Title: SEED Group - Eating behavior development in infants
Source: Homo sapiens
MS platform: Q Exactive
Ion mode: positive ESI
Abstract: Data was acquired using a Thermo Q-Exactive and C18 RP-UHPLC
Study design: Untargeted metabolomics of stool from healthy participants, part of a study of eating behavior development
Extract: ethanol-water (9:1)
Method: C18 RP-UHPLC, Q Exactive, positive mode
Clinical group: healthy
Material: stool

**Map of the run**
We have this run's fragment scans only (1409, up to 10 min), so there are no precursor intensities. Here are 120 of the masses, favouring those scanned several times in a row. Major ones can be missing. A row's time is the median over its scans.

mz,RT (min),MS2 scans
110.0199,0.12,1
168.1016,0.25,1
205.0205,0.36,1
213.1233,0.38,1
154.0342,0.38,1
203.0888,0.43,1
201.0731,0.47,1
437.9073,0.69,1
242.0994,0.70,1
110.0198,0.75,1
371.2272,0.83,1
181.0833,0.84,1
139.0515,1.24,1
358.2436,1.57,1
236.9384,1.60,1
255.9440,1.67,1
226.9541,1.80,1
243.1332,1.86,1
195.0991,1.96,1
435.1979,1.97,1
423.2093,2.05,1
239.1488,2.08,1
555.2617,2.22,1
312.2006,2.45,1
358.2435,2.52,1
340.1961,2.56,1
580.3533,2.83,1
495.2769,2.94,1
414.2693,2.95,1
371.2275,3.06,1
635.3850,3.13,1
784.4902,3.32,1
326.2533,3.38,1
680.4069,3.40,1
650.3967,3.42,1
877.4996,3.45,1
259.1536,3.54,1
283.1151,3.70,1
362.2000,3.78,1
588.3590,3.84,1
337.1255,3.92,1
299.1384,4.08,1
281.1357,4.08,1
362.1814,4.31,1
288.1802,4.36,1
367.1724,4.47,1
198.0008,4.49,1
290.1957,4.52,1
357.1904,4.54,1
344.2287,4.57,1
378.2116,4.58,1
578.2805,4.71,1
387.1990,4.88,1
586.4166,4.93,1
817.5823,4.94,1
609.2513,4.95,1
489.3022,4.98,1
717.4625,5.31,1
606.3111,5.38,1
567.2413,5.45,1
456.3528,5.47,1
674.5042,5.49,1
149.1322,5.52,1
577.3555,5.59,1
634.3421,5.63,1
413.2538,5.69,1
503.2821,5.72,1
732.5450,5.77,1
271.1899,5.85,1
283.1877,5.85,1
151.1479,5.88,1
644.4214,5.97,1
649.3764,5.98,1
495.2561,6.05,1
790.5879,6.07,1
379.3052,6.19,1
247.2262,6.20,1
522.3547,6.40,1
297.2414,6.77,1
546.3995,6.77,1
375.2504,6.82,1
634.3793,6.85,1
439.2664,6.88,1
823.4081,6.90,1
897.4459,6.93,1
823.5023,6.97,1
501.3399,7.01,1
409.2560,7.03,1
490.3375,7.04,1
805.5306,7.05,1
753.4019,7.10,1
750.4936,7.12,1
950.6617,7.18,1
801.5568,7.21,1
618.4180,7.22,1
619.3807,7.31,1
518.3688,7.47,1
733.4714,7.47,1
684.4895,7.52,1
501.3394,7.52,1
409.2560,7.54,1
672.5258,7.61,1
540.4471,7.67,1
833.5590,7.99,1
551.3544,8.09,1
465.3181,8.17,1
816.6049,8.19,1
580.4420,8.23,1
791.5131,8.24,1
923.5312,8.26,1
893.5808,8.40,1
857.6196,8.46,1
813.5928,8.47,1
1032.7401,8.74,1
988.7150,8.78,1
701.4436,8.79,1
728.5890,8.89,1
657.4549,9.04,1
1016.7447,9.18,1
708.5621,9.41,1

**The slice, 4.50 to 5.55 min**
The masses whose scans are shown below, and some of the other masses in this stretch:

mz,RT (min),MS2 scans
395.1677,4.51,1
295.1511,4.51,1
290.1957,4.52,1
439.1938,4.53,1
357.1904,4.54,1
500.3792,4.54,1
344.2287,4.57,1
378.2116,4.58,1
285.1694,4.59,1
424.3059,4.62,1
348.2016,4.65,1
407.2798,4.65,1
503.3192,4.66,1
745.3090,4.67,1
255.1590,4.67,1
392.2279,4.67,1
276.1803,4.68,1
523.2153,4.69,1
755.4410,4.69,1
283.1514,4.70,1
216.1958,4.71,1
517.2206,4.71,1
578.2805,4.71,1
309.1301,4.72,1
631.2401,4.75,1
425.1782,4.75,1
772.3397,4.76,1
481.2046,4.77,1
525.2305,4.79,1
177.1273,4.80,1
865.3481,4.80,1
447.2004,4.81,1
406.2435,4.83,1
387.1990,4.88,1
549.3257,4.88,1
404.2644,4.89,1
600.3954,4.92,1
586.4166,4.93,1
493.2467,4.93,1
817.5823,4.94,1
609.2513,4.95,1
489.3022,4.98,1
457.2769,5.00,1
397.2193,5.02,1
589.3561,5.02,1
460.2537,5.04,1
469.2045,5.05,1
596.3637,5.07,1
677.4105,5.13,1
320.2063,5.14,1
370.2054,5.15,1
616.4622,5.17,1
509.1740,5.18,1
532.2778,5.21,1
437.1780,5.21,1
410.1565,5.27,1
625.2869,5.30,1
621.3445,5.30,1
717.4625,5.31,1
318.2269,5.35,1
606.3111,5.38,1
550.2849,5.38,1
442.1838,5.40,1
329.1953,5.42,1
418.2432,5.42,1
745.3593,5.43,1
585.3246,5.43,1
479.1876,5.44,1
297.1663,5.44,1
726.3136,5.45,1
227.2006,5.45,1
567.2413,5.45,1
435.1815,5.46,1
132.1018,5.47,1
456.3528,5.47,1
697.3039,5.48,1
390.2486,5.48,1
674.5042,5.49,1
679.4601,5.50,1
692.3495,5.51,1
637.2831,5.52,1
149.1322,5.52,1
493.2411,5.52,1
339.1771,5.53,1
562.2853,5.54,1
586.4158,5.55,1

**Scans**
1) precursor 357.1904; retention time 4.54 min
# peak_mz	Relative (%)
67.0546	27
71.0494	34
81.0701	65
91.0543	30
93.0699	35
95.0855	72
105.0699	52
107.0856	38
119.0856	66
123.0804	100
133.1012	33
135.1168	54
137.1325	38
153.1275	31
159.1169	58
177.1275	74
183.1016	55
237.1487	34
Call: Ion C18H29O7+, likely [M+H]+ of C18H28O7; structure open.
Peaks: 237.1487 C14H21O3+ (loss of C4H8O4); 183.1016 C10H15O3+ (loss of C8H14O4); 177.1275 C12H17O+ (loss of C6H12O6); 159.1169 C12H15+ (loss of C6H14O7); 153.1275 C10H17O+; 137.1325 C10H17+; 135.1168 C10H15+; 123.0804 C8H11O+; 119.0856 C9H11+; 107.0856 C8H11+; 105.0699 C8H9+; 95.0855 C7H11+; 93.0699 C7H9+; 91.0543 C7H7+; 81.0701 C6H9+; 71.0494 C4H7O+; 67.0546 C5H7+

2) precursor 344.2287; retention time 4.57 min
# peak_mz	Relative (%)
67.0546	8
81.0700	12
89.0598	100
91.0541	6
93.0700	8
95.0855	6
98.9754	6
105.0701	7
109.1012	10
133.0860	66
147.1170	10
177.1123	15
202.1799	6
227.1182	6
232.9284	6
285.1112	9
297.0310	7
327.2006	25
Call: [M+NH4]+ of C14H30O8, probably heptaethylene glycol, OCCOCCOCCOCCOCCOCCOCCO. Likely class: Organooxygen compounds.
Peaks: 327.2006 C14H31O8+ (loss of NH3); 202.1799 C11H24NO2+; 147.1170 C11H15+; 109.1012 C8H13+; 105.0701 C8H9+; 95.0855 C7H11+; 93.0700 C7H9+; 91.0541 C7H7+; 89.0598 C4H9O2+ (piece *CCOCCO); 81.0700 C6H9+; 67.0546 C5H7+
Chance of each structure for C14H30O8 [M+NH4]+: heptaethylene glycol, OCCOCCOCCOCCOCCOCCOCCO 86%; not listed 14%

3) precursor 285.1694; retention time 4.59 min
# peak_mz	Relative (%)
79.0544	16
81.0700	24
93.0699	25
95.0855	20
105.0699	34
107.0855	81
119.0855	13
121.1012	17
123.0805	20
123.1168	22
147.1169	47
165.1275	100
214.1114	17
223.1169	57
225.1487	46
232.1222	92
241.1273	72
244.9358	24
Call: Ion C15H25O5+, likely [M+H]+ of C15H24O5; structure open.
Peaks: 225.1487 C13H21O3+ (loss of C2H4O2); 165.1275 C11H17O+ (loss of C4H8O4); 147.1169 C11H15+ (loss of C4H10O5); 123.1168 C9H15+ (loss of C6H10O5); 123.0805 C8H11O+ (loss of C7H14O4); 121.1012 C9H13+ (loss of C6H12O5); 119.0855 C9H11+ (loss of C6H14O5); 107.0855 C8H11+ (loss of C7H14O5); 105.0699 C8H9+ (loss of C7H16O5); 95.0855 C7H11+ (loss of C8H14O5); 93.0699 C7H9+ (loss of C8H16O5); 81.0700 C6H9+; 79.0544 C6H7+

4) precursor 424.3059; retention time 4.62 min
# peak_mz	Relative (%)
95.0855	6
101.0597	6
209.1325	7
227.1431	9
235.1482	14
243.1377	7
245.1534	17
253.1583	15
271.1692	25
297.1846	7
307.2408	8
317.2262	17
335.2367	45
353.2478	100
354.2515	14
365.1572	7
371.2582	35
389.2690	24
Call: [M+NH4]+ of C24H38O5; best candidate, uncertain: 7-Ketodeoxycholic acid, CC(CCC(=O)O)C1CCC2C3C(=O)CC4CC(O)CCC4(C)C3CC(O)C12C. Likely class: Steroids and steroid derivatives.
Peaks: 389.2690 C24H37O4+ (loss of H2O + NH3); 371.2582 C24H35O3+ (loss of 2 H2O + NH3); 353.2478 C24H33O2+; 335.2367 C24H31O+; 307.2408 C23H31+; 227.1431 C16H19O+; 209.1325 C16H17+; 101.0597 C5H9O2+; 95.0855 C7H11+
Chance of each structure for C24H38O5 [M+NH4]+: 7-Ketodeoxycholic acid, CC(CCC(=O)O)C1CCC2C3C(=O)CC4CC(O)CCC4(C)C3CC(O)C12C 66%; not listed 34%

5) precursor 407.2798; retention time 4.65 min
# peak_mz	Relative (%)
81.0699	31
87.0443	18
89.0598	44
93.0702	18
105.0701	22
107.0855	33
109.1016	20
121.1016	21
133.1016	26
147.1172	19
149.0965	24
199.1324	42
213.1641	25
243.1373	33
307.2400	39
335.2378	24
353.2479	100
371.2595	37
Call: Comes out with scan 4, and the two masses fit one molecule, C24H38O5, as [M+NH4]+ there and [M+H]+ here. That would make the ion C24H39O5+.
Peaks: 371.2595 C24H35O3+ (loss of 2 H2O); 353.2479 C24H33O2+ (loss of 3 H2O); 335.2378 C24H31O+; 213.1641 C16H21+ (loss of C8H18O5); 199.1324 C11H19O3+; 149.0965 C10H13O+; 147.1172 C11H15+; 121.1016 C9H13+; 109.1016 C8H13+; 107.0855 C8H11+; 105.0701 C8H9+; 93.0702 C7H9+; 87.0443 C4H7O2+; 81.0699 C6H9+

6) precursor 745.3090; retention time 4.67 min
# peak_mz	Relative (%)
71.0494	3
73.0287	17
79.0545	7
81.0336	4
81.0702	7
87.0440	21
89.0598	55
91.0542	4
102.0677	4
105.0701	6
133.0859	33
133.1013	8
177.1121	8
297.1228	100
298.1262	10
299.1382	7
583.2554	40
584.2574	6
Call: Ion formula probably C39H45N4O11+.
Peaks: 583.2554 C33H35N4O6+ (loss of C6H10O5); 299.1382 C17H19N2O3+; 297.1228 C17H17N2O3+; 105.0701 C8H9+; 87.0440 C4H7O2+; 81.0702 C6H9+; 79.0545 C6H7+; 73.0287 C3H5O2+

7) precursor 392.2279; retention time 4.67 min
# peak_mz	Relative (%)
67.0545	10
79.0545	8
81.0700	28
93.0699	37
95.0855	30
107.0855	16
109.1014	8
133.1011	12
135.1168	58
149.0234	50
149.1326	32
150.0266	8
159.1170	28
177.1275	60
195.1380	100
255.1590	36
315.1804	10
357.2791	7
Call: Ion C18H34NO8+, likely [M+NH4]+ of C18H30O8; structure open. Likely class: Carboxylic acids and derivatives.
Peaks: 315.1804 C16H27O6+ (loss of C2H7NO2); 255.1590 C14H23O4+ (loss of C4H11NO4); 195.1380 C12H19O2+ (loss of C6H15NO6); 177.1275 C12H17O+; 159.1170 C12H15+; 149.1326 C11H17+; 149.0234 C8H5O3+; 135.1168 C10H15+; 109.1014 C8H13+; 107.0855 C8H11+; 95.0855 C7H11+; 93.0699 C7H9+; 81.0700 C6H9+; 79.0545 C6H7+; 67.0545 C5H7+

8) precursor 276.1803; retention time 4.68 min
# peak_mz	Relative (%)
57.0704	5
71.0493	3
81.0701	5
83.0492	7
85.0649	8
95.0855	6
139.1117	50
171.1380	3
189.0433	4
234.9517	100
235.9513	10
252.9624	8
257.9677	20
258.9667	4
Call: Ion formula probably C13H26NO5+. This ion alone may not settle the call. Some main peaks are unassigned, so the spectrum may be mixed.

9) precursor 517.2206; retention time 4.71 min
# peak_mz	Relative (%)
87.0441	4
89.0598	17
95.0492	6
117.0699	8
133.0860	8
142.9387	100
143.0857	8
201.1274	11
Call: Low-mass fragments fit 143.0857 C11H11+, 117.0699 C9H9+, 95.0492 C6H7O+, 89.0598 C4H9O2+. Commonly read as 89.0598 (polyethylene glycol unit), though other structures fit. No formula scored well. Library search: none.

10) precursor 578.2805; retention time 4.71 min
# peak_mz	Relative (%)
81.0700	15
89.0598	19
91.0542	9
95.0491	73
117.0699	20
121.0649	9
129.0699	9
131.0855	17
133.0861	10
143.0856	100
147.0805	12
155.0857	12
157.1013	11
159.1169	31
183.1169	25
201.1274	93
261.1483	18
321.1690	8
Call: Ion C26H44NO13+, likely [M+NH4]+ of C26H40O13; structure open.
Peaks: 321.1690 C18H25O5+; 261.1483 C16H21O3+; 201.1274 C14H17O+; 183.1169 C14H15+; 159.1169 C12H15+; 157.1013 C12H13+; 155.0857 C12H11+; 147.0805 C10H11O+; 143.0856 C11H11+; 131.0855 C10H11+; 129.0699 C10H9+; 121.0649 C8H9O+; 117.0699 C9H9+; 95.0491 C6H7O+; 91.0542 C7H7+; 89.0598 C4H9O2+; 81.0700 C6H9+

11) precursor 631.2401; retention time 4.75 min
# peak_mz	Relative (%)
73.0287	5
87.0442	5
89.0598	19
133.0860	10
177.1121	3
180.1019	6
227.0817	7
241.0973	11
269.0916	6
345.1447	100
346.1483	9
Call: Low-mass fragments fit 89.0598 C4H9O2+, 87.0442 C4H7O2+, 73.0287 C3H5O2+. Commonly read as 89.0598 (polyethylene glycol unit), though other structures fit. No formula scored well. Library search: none.

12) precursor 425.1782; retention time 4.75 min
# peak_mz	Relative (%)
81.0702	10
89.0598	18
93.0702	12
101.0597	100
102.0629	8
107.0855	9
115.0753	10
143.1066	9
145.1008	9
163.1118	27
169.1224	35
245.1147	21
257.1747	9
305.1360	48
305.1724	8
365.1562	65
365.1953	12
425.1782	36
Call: Ion formula probably C19H30NaO9+.
Peaks: 425.1782 C19H30NaO9+ (precursor); 365.1562 C17H26NaO7+ (loss of C2H4O2); 305.1724 C16H26NaO4+ (loss of C3H4O5); 305.1360 C15H22NaO5+ (loss of C4H8O4); 257.1747 C14H25O4+ (loss of C5H5NaO5); 245.1147 C13H18NaO3+ (loss of C6H12O6); 169.1224 C10H17O2+; 163.1118 C11H15O+; 145.1008 C11H13+; 143.1066 C8H15O2+; 115.0753 C6H11O2+; 107.0855 C8H11+; 101.0597 C5H9O2+; 93.0702 C7H9+; 89.0598 C4H9O2+; 81.0702 C6H9+

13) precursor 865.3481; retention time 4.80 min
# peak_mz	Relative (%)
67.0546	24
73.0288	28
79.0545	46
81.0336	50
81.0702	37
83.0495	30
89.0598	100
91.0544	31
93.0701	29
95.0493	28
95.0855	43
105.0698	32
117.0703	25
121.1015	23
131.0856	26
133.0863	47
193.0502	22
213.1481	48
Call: Ion C40H58NaO19+, likely [M+Na]+ of C40H58O19; structure open. This ion alone may not settle the call.
Peaks: 213.1481 C12H21O3+; 193.0502 C10H9O4+; 131.0856 C10H11+; 121.1015 C9H13+; 117.0703 C9H9+; 105.0698 C8H9+; 95.0855 C7H11+; 95.0493 C6H7O+; 93.0701 C7H9+; 91.0544 C7H7+; 89.0598 C4H9O2+; 83.0495 C5H7O+; 81.0702 C6H9+; 81.0336 C5H5O+; 79.0545 C6H7+; 73.0288 C3H5O2+; 67.0546 C5H7+

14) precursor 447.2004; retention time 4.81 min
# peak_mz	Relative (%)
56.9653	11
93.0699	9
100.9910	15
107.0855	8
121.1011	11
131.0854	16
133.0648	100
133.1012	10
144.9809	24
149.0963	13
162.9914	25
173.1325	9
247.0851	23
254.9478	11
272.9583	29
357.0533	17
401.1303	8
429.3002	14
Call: Ion formula probably C24H31O8+. Some main peaks are unassigned, so the spectrum may be mixed.

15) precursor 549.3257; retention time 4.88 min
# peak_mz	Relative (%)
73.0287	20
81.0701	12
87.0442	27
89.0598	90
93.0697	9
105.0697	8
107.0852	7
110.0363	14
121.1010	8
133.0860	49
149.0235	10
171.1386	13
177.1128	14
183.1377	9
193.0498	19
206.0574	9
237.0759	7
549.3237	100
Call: Low-mass fragments fit 171.1386 C10H19O2+, 121.1010 C9H13+, 107.0852 C8H11+, 105.0697 C8H9+, 93.0697 C7H9+, 89.0598 C4H9O2+, 87.0442 C4H7O2+, 81.0701 C6H9+, 73.0287 C3H5O2+. Commonly read as 89.0598 (polyethylene glycol unit), though other structures fit. Tentative formulas, best first: C27H49O11+ 0.45. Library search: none.

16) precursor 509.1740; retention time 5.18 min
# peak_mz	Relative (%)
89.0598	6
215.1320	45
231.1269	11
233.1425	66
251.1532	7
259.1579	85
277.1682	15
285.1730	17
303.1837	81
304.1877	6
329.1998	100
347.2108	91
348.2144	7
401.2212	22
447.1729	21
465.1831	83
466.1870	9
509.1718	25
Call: Precursor loses CO2 to 465.1831. Low-mass fragments fit 89.0598 C4H9O2+. No formula scored well. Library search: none.

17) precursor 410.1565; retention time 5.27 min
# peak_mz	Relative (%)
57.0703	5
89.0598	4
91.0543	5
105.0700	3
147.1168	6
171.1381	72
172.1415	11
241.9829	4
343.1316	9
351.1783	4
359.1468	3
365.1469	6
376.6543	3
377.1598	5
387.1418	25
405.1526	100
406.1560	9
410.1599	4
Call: Low-mass fragments fit 171.1381 C10H19O2+, 147.1168 C11H15+, 91.0543 C7H7+. No formula scored well. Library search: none.

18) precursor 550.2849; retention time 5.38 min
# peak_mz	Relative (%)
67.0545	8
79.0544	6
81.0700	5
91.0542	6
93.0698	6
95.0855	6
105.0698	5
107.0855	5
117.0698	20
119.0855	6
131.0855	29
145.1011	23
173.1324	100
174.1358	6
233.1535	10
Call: Ion C25H44NO12+, likely [M+NH4]+ of C25H40O12; structure open.
Peaks: 233.1535 C15H21O2+; 173.1324 C13H17+; 145.1011 C11H13+; 131.0855 C10H11+; 119.0855 C9H11+; 117.0698 C9H9+; 107.0855 C8H11+; 105.0698 C8H9+; 95.0855 C7H11+; 93.0698 C7H9+; 91.0542 C7H7+; 81.0700 C6H9+; 79.0544 C6H7+; 67.0545 C5H7+

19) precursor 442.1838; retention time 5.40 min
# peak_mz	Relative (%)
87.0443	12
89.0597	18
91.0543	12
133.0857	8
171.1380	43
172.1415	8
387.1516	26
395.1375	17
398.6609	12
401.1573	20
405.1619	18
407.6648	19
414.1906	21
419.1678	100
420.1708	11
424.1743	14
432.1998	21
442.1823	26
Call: Precursor loses H2O to 424.1743. Low-mass fragments fit 171.1380 C10H19O2+, 91.0543 C7H7+, 89.0597 C4H9O2+, 87.0443 C4H7O2+. Commonly read as 89.0597 (polyethylene glycol unit), though other structures fit. No formula scored well. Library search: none.

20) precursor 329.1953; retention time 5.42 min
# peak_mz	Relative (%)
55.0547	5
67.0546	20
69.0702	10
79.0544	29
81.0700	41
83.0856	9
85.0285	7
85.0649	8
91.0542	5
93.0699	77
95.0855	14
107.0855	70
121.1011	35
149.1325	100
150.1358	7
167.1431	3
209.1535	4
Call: Ion C17H29O6+, likely [M+H]+ of C17H28O6; structure open. Likely class: Carboxylic acids and derivatives.
Peaks: 149.1325 C11H17+ (loss of C6H12O6); 121.1011 C9H13+; 107.0855 C8H11+; 95.0855 C7H11+; 93.0699 C7H9+; 91.0542 C7H7+; 85.0649 C5H9O+; 85.0285 C4H5O2+; 83.0856 C6H11+; 81.0700 C6H9+; 79.0544 C6H7+; 69.0702 C5H9+; 67.0546 C5H7+; 55.0547 C4H7+

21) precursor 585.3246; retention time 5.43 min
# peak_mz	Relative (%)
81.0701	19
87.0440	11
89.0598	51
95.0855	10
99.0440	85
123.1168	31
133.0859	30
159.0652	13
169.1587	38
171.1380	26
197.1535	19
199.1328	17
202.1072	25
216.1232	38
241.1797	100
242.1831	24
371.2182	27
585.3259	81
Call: Ion formula probably C26H45N6O9+. This spectrum alone may not be enough to confirm it.
Peaks: 585.3259 C26H45N6O9+ (precursor); 371.2182 C18H31N2O6+; 241.1797 C14H25O3+; 216.1232 C10H18NO4+; 202.1072 C9H16NO4+; 199.1328 C11H19O3+; 197.1535 C12H21O2+; 171.1380 C10H19O2+; 169.1587 C11H21O+; 159.0652 C7H11O4+; 123.1168 C9H15+; 99.0440 C5H7O2+; 95.0855 C7H11+; 89.0598 C4H9O2+; 87.0440 C4H7O2+; 81.0701 C6H9+

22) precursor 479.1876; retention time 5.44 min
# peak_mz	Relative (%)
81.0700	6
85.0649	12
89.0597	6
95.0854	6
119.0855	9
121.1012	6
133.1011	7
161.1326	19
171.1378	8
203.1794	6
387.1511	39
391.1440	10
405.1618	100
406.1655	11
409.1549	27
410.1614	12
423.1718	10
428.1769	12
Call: Low-mass fragments fit 171.1378 C10H19O2+, 161.1326 C12H17+, 121.1012 C9H13+, 119.0855 C9H11+, 95.0854 C7H11+, 89.0597 C4H9O2+, 85.0649 C5H9O+, 81.0700 C6H9+. No formula scored well. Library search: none.

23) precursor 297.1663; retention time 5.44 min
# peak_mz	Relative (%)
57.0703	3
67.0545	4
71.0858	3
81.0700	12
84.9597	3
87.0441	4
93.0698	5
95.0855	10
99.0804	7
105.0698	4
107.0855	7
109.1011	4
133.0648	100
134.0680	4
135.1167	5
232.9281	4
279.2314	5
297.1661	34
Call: Likely inorganic or metal-containing ion. This scan alone may not settle the call.

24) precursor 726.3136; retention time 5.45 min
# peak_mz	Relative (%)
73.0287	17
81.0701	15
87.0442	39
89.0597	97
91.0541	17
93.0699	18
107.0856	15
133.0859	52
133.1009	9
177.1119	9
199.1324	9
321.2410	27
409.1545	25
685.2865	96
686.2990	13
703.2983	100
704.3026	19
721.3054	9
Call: Low-mass fragments fit 107.0856 C8H11+, 93.0699 C7H9+, 91.0541 C7H7+, 89.0597 C4H9O2+, 87.0442 C4H7O2+, 81.0701 C6H9+, 73.0287 C3H5O2+. Commonly read as 91.0541 (benzyl or tropylium), 89.0597 (polyethylene glycol unit), though other structures fit. No formula scored well. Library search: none.

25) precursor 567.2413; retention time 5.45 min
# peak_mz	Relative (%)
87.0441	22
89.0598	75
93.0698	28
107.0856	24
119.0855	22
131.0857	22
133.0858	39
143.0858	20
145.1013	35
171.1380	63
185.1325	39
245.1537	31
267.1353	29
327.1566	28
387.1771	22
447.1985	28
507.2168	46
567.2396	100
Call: Ion formula probably C26H40NaO12+.
Peaks: 567.2396 C26H40NaO12+ (precursor); 447.1985 C22H32NaO8+ (loss of C4H8O4); 387.1771 C20H28NaO6+ (loss of C6H12O6); 327.1566 C18H24NaO4+; 267.1353 C16H20NaO2+; 245.1537 C16H21O2+; 185.1325 C14H17+; 171.1380 C10H19O2+; 145.1013 C11H13+; 143.0858 C11H11+; 131.0857 C10H11+; 119.0855 C9H11+; 107.0856 C8H11+; 93.0698 C7H9+; 89.0598 C4H9O2+; 87.0441 C4H7O2+

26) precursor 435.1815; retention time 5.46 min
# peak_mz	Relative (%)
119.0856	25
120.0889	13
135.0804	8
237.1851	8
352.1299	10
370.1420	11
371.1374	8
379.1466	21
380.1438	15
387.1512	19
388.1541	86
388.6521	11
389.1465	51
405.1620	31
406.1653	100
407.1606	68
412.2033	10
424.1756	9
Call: Low-mass fragments fit 135.0804 C9H11O+, 119.0856 C9H11+. No formula scored well. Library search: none.

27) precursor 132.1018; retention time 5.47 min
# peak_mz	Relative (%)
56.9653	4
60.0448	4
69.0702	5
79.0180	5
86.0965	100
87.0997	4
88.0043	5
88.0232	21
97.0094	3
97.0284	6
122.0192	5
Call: [M+H]+ of C6H13NO2; a weak lead is Leucine, CC(C)CC(N)C(=O)O or something close to it. Likely class: Carboxylic acids and derivatives.
Peaks: 86.0965 C5H12N+ (loss of CH2O2); 69.0702 C5H9+ (loss of CH5NO2)

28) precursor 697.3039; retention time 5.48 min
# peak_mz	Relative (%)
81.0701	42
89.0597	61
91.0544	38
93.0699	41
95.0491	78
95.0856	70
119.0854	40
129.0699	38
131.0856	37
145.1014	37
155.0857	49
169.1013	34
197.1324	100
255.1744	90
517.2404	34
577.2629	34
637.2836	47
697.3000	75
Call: Precursor loses C2H4O2 to 637.2836, C6H12O6 to 517.2404. Low-mass fragments fit 169.1013 C13H13+, 155.0857 C12H11+, 145.1014 C11H13+, 131.0856 C10H11+, 129.0699 C10H9+, 119.0854 C9H11+, 95.0856 C7H11+, 95.0491 C6H7O+, 93.0699 C7H9+, 91.0544 C7H7+, 89.0597 C4H9O2+, 81.0701 C6H9+. Commonly read as 91.0544 (benzyl or tropylium), 89.0597 (polyethylene glycol unit), though other structures fit. Tentative formulas, best first: C27H54O18P+ 0.28; C32H50NaO15+ 0.14. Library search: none.

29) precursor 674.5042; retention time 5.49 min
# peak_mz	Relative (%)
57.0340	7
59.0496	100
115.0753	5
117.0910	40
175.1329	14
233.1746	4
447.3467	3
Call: [M+NH4]+ of C33H68O12: PPG (11), CC(O)COC(C)COC(C)COC(C)COC(C)COC(C)COC(C)COC(C)COC(C)COC(C)COC(C)CO. Likely class: Organooxygen compounds.
Peaks: 233.1746 C12H25O4+; 175.1329 C9H19O3+; 117.0910 C6H13O2+; 115.0753 C6H11O2+; 59.0496 C3H7O+; 57.0340 C3H5O+
Chance of each structure for C33H68O12 [M+NH4]+: PPG (11), CC(O)COC(C)COC(C)COC(C)COC(C)COC(C)COC(C)COC(C)COC(C)COC(C)COC(C)CO 94%; not listed 6%

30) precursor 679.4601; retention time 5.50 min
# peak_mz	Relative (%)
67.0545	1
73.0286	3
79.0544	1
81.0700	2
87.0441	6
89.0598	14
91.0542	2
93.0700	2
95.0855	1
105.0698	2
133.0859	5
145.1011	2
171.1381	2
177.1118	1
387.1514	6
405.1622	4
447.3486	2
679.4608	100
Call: Appears at about the same time as scan 29, and the two masses fit one molecule, C33H68O12, as [M+NH4]+ there and [M+Na]+ here. [M+Na]+ of C33H68O12; best candidate, uncertain: PPG (11), CC(O)COC(C)COC(C)COC(C)COC(C)COC(C)COC(C)COC(C)COC(C)COC(C)COC(C)CO. This ion alone may not settle the call.
Peaks: 679.4608 C33H68NaO12+ (precursor); 171.1381 C10H19O2+; 145.1011 C11H13+; 105.0698 C8H9+; 95.0855 C7H11+; 93.0700 C7H9+; 91.0542 C7H7+; 89.0598 C4H9O2+; 87.0441 C4H7O2+; 81.0700 C6H9+; 79.0544 C6H7+; 73.0286 C3H5O2+; 67.0545 C5H7+

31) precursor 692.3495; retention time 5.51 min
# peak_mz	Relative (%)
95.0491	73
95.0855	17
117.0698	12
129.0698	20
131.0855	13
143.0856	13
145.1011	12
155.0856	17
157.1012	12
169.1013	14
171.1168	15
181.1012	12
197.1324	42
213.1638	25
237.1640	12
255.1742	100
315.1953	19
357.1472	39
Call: Tentative formulas, best first: C32H54NO15+ 0.62. The first would be C32H50O15 as [M+NH4]+. Assuming C32H54NO15+: fragments: 357.1472 C24H21O3+, 315.1953 C20H27O3+, 255.1742 C18H23O+, 237.1640 C18H21+, 213.1638 C16H21+, 197.1324 C15H17+, 181.1012 C14H13+, 171.1168 C13H15+, 169.1013 C13H13+, 157.1012 C12H13+, 155.0856 C12H11+, 145.1011 C11H13+, 143.0856 C11H11+, 131.0855 C10H11+, 129.0698 C10H9+, 117.0698 C9H9+, 95.0855 C7H11+, 95.0491 C6H7O+. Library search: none.

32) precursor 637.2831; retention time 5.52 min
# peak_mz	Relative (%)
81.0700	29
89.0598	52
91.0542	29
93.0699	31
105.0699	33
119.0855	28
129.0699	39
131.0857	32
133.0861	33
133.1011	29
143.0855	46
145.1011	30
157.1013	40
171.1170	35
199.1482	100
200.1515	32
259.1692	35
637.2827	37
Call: Ion formula probably C30H46NaO13+.
Peaks: 637.2827 C30H46NaO13+ (precursor); 259.1692 C17H23O2+; 199.1482 C15H19+; 171.1170 C13H15+; 157.1013 C12H13+; 145.1011 C11H13+; 143.0855 C11H11+; 131.0857 C10H11+; 129.0699 C10H9+; 119.0855 C9H11+; 105.0699 C8H9+; 93.0699 C7H9+; 91.0542 C7H7+; 89.0598 C4H9O2+; 81.0700 C6H9+

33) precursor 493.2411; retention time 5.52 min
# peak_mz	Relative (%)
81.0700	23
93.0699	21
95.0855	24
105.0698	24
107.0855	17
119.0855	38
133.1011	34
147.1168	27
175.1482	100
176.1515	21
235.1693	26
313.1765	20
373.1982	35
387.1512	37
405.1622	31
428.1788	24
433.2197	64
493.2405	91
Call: Ion C24H38NaO9+, likely [M+Na]+ of C24H38O9; structure open.
Peaks: 493.2405 C24H38NaO9+ (precursor); 433.2197 C22H34NaO7+ (loss of C2H4O2); 373.1982 C20H30NaO5+ (loss of C4H8O4); 313.1765 C18H26NaO3+ (loss of C6H12O6); 235.1693 C15H23O2+; 175.1482 C13H19+; 147.1168 C11H15+; 119.0855 C9H11+; 107.0855 C8H11+; 105.0698 C8H9+; 95.0855 C7H11+; 93.0699 C7H9+; 81.0700 C6H9+

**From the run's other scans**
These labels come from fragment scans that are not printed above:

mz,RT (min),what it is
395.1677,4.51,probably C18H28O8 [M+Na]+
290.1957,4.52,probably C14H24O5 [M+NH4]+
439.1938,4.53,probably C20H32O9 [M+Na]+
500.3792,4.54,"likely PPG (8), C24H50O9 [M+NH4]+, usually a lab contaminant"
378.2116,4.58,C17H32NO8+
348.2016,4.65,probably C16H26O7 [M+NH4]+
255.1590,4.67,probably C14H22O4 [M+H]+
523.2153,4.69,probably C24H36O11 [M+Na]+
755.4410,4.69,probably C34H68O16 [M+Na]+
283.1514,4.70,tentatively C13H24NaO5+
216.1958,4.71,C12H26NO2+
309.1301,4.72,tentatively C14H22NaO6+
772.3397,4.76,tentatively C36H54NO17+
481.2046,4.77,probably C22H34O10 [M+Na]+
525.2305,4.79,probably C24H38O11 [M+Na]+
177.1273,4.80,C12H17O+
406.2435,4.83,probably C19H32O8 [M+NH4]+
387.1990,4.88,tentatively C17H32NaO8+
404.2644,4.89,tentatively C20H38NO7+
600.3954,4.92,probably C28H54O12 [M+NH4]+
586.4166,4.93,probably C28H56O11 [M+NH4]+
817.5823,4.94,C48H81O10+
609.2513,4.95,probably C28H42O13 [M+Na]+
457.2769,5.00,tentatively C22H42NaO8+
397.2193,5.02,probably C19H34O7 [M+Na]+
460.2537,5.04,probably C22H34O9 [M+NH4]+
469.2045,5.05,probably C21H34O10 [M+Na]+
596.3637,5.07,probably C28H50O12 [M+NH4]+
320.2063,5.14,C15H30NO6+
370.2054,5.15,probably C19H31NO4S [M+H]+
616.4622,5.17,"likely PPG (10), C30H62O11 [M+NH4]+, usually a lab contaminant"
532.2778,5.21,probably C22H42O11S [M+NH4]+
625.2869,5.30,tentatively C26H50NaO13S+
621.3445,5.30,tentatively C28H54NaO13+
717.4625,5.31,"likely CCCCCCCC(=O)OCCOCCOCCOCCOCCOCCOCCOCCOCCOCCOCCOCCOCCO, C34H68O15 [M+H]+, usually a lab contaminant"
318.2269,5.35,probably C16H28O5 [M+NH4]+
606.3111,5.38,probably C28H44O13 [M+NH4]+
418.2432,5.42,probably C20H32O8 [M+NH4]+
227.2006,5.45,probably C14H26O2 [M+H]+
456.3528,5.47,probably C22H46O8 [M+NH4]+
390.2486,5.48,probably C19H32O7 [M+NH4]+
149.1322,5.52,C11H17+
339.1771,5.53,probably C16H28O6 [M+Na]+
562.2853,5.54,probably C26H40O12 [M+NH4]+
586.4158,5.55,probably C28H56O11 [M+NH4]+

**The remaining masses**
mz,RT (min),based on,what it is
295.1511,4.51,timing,probably [M+Na]+ of the molecule that gives 290.1957 (C14H24O5)
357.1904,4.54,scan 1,probably C18H28O7 [M+H]+
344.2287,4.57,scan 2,"likely heptaethylene glycol, C14H30O8 [M+NH4]+, usually a lab contaminant"
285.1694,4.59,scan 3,probably C15H24O5 [M+H]+
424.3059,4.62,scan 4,"tentatively 7-Ketodeoxycholic acid, C24H38O5 [M+NH4]+"
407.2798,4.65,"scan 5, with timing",probably [M+H]+ of the molecule that gives 424.3059 (tentatively 7-Ketodeoxycholic acid)
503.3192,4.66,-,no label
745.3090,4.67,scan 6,tentatively C39H45N4O11+
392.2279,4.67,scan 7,probably C18H30O8 [M+NH4]+
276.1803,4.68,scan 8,tentatively C13H26NO5+ (the spectrum may be mixed)
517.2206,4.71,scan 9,no label
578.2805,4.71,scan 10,probably C26H40O13 [M+NH4]+
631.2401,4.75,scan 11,no label
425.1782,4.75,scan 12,tentatively C19H30NaO9+
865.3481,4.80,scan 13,probably C40H58O19 [M+Na]+
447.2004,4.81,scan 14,tentatively C24H31O8+ (the spectrum may be mixed)
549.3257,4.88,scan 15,no label
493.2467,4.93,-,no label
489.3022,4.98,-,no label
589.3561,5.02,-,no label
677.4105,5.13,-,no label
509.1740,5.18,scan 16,no label
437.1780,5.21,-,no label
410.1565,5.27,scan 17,no label
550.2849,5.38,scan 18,probably C25H40O12 [M+NH4]+
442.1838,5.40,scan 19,no label
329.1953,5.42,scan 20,probably C17H28O6 [M+H]+
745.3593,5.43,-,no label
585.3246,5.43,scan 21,tentatively C26H45N6O9+
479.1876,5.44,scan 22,no label
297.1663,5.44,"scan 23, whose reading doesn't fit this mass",no label
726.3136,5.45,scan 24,no label
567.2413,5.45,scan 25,tentatively C26H40NaO12+
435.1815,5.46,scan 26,no label
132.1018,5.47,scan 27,"tentatively Leucine or an isomer, C6H13NO2 [M+H]+"
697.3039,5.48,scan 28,no label
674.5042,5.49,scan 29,"PPG (11), C33H68O12 [M+NH4]+, usually a lab contaminant"
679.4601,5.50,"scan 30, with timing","probably [M+Na]+ of the molecule that gives 674.5042 (PPG (11)), usually a lab contaminant"
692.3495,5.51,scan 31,no label
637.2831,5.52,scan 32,tentatively C30H46NaO13+
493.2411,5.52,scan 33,probably C24H38O9 [M+Na]+

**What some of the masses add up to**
- At 4.52 min, 2 masses probably come from one molecule, C14H24O5: 290.1957 [M+NH4]+ and 295.1511 [M+Na]+.
- At 4.62 min, 2 masses probably come from one molecule, tentatively 7-Ketodeoxycholic acid (C24H38O5): 424.3059 [M+NH4]+ and 407.2798 [M+H]+.
- At 5.49 min, 2 masses probably come from one molecule, PPG (11) (C33H68O12), usually a lab contaminant: 674.5042 [M+NH4]+ and 679.4601 [M+Na]+.